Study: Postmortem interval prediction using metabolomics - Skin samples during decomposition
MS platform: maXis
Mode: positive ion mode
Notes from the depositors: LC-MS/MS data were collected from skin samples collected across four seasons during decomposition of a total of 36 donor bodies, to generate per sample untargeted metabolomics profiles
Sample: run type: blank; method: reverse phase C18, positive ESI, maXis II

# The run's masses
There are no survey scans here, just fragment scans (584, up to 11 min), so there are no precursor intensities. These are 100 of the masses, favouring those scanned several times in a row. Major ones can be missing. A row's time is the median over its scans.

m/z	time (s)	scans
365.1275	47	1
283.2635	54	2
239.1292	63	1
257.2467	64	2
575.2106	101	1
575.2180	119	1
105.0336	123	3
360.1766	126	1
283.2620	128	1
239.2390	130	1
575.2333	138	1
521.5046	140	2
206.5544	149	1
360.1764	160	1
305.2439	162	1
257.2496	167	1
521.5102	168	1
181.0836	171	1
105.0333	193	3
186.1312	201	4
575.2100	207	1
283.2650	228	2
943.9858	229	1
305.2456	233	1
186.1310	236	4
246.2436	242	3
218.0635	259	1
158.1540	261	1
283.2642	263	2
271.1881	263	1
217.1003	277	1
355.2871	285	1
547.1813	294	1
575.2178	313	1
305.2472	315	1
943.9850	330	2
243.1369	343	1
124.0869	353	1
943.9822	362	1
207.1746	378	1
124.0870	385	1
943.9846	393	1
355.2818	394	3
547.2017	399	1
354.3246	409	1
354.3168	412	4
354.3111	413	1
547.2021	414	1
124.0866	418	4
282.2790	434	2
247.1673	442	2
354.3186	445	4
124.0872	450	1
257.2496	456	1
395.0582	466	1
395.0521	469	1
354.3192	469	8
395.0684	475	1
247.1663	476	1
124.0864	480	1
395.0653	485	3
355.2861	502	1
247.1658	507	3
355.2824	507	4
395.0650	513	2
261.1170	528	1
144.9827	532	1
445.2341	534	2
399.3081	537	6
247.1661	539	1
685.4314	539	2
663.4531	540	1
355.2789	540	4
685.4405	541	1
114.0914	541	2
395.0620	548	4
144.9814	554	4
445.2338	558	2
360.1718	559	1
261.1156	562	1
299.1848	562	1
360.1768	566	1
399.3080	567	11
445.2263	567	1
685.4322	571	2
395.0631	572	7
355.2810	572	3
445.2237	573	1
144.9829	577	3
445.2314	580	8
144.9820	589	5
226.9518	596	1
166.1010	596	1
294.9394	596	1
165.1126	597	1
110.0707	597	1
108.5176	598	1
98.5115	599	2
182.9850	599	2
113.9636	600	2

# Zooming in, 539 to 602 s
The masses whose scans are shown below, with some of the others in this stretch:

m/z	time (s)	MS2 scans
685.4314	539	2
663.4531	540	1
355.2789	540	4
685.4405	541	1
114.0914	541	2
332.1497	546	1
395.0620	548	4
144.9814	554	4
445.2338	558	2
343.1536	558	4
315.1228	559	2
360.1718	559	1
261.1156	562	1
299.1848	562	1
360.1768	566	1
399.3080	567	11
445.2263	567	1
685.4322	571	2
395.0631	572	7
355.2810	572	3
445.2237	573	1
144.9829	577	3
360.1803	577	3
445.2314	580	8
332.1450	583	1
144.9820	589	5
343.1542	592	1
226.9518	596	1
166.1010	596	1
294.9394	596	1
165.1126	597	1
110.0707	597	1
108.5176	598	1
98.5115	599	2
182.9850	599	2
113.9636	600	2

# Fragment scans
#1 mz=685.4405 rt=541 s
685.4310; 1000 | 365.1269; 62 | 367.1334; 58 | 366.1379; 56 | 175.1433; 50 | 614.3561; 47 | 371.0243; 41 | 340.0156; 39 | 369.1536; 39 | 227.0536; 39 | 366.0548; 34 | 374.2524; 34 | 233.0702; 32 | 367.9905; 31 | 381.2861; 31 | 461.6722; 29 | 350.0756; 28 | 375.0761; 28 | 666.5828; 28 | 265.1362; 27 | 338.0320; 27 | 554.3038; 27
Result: Tentative composition C42H63NaO4P+. Another ion of the same compound would help confirm this.

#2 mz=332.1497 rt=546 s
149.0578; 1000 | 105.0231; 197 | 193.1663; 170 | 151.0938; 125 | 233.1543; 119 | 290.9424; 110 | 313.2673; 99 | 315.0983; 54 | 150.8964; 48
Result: Tentative composition C18H22NO5+. A better scan would help confirm this. Much of the strong signal is not assigned to this ion.

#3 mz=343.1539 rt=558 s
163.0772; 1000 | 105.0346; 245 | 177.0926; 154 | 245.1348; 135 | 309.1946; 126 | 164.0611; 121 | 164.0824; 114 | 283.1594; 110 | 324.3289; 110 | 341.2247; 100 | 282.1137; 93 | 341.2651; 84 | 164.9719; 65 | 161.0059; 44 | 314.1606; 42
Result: Likely Di(propylene glycol) dibenzoate, CC(COCC(C)OC(=O)c1ccccc1)OC(=O)c1ccccc1 (C20H22O5, [M+H]+).
Possible structures for C20H22O5 [M+H]+ (probability): Di(propylene glycol) dibenzoate, CC(COCC(C)OC(=O)c1ccccc1)OC(=O)c1ccccc1 76% | 3-(3-benzoyloxypropoxy)propyl benzoate, O=C(OCCCOCCCOC(=O)c1ccccc1)c1ccccc1 4% | 2-(2-benzoyloxypropoxy)propyl benzoate, CC(COC(=O)c1ccccc1)OCC(C)OC(=O)c1ccccc1 4% | none of these 16%
Fragment ions: 245.1348 = C19H17+ | 177.0926 = C11H13O2+ loss of C9H10O3 | 163.0772 = C10H11O2+ loss of C10H12O3 | 105.0346 = C7H5O+ benzoyl

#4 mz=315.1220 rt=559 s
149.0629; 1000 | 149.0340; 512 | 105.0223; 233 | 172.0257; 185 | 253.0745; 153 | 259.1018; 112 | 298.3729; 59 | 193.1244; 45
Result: Tentative composition C16H20NaO5+. A better scan would help confirm this. Much of the strong signal is not assigned to this ion.

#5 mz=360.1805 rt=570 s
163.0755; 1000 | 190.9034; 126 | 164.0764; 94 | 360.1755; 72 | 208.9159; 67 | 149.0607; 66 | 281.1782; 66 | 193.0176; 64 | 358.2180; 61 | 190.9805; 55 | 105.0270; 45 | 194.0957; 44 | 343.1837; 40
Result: [M+NH4]+ of C20H22O5; probably Di(propylene glycol) dibenzoate, CC(COCC(C)OC(=O)c1ccccc1)OC(=O)c1ccccc1 or a near isomer. Class: Benzene and substituted derivatives. A better scan would help confirm this.
Possible structures for C20H22O5 [M+NH4]+ (probability): Di(propylene glycol) dibenzoate, CC(COCC(C)OC(=O)c1ccccc1)OC(=O)c1ccccc1 46% | 2-(2-benzoyloxypropoxy)propyl benzoate, CC(COC(=O)c1ccccc1)OCC(C)OC(=O)c1ccccc1 19% | 2-(1-benzoyloxypropan-2-yloxy)propyl benzoate, CC(COC(=O)c1ccccc1)OC(C)COC(=O)c1ccccc1 9% | 3-(3-benzoyloxypropoxy)propyl benzoate, O=C(OCCCOCCCOC(=O)c1ccccc1)c1ccccc1 8% | none of these 18%
Fragment ions: 194.0957 = C14H12N+ loss of C6H14O5 | 163.0755 = C10H11O2+ loss of C10H15NO3 | 149.0607 = C9H9O2+

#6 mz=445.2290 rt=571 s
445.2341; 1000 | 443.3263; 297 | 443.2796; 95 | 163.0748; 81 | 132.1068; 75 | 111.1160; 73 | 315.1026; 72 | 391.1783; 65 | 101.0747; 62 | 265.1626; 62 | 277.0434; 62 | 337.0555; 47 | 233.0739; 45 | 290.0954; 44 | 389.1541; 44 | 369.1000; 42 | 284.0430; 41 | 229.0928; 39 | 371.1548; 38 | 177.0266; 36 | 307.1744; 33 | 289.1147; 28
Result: Tentative composition C20H39NaO7P+. Another ion of the same compound would help confirm this.

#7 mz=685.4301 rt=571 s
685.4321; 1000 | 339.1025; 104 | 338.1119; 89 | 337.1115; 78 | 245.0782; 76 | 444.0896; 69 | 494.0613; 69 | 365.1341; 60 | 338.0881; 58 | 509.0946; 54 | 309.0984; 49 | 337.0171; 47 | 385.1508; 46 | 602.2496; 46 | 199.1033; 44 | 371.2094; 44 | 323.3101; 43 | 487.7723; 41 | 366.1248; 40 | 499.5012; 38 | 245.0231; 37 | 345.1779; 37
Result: Tentative composition C42H63NaO4P+. Another ion of the same compound would help confirm this.

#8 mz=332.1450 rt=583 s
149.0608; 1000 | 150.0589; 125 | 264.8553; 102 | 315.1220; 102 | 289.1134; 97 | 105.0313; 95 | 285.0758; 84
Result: Ion formula C18H22NO5+; adduct and structure open. A better scan would help confirm this.
Fragment ions: 315.1220 = C18H19O5+ loss of NH3 | 149.0608 = C9H9O2+ loss of C9H13NO3

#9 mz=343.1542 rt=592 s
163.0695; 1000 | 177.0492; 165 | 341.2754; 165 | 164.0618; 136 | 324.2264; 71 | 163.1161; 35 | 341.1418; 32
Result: Ion formula C20H23O5+; adduct and structure open. A better scan would help confirm this. Much of the strong signal is not assigned to this ion.

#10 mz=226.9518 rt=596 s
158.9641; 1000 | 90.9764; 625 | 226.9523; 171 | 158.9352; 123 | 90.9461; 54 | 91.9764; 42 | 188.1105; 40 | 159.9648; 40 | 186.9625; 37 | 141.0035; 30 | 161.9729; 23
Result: Reads as salt cluster ion.

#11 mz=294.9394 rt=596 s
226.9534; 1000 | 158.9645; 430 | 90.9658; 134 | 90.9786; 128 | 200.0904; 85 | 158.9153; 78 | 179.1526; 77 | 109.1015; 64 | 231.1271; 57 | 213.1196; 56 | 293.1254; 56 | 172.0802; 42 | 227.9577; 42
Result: Reads as salt cluster ion.

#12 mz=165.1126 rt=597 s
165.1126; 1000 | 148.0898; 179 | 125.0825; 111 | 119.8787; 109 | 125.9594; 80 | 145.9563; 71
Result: Tentative composition C8H13N4+. A better scan would help confirm this.

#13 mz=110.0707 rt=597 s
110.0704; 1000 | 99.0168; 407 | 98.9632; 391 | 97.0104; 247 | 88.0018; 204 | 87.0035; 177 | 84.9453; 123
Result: Tentative composition C5H8N3+. A better scan would help confirm this.

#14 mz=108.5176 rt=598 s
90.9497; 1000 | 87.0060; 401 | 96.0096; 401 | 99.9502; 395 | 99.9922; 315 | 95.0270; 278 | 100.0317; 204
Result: Reads as inorganic or metal-containing ion. A better scan would help confirm this.

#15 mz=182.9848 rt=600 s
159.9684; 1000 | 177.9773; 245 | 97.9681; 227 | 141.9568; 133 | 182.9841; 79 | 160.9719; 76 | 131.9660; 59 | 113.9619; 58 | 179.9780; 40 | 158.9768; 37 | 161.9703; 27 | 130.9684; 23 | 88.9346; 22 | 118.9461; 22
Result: Reads as inorganic or metal-containing ion.

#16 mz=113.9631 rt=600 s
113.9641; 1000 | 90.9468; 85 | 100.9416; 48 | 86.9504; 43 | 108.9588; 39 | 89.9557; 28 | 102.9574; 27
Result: Likely iron adduct ion: FeC2H4NO+.

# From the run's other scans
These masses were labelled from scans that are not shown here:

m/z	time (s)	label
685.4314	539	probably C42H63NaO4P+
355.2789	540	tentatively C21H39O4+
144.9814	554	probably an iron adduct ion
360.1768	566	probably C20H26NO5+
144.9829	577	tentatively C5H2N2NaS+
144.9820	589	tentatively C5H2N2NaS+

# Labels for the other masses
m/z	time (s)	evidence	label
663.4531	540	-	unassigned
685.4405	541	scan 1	tentatively C42H63NaO4P+
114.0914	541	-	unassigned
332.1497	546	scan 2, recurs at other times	tentatively C18H22NO5+ (the spectrum may be mixed) (perhaps background, or a peak's tail)
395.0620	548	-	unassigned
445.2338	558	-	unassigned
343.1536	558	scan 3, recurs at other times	likely Di(propylene glycol) dibenzoate, C20H22O5 [M+H]+, usually a lab contaminant (perhaps background, or a peak's tail)
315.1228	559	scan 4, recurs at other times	tentatively C16H20NaO5+ (the spectrum may be mixed) (perhaps background, or a peak's tail)
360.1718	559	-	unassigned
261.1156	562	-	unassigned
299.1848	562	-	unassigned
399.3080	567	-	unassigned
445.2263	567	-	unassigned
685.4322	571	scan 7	tentatively C42H63NaO4P+
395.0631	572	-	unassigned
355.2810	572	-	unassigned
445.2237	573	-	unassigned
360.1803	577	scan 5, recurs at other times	likely Di(propylene glycol) dibenzoate or an isomer, C20H22O5 [M+NH4]+, usually a lab contaminant (perhaps background, or a peak's tail)
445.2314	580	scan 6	tentatively C20H39NaO7P+
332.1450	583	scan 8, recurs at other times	probably C18H22NO5+ (perhaps background, or a peak's tail)
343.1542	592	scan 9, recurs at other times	probably C20H23O5+ (the spectrum may be mixed) (perhaps background, or a peak's tail)
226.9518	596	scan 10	probably a salt cluster ion
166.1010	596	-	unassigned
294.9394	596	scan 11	probably a salt cluster ion
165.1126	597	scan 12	tentatively C8H13N4+
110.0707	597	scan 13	tentatively C5H8N3+
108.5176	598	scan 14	probably an inorganic or metal-containing ion
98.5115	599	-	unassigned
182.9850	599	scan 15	probably an inorganic or metal-containing ion
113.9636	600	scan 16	probably an iron adduct ion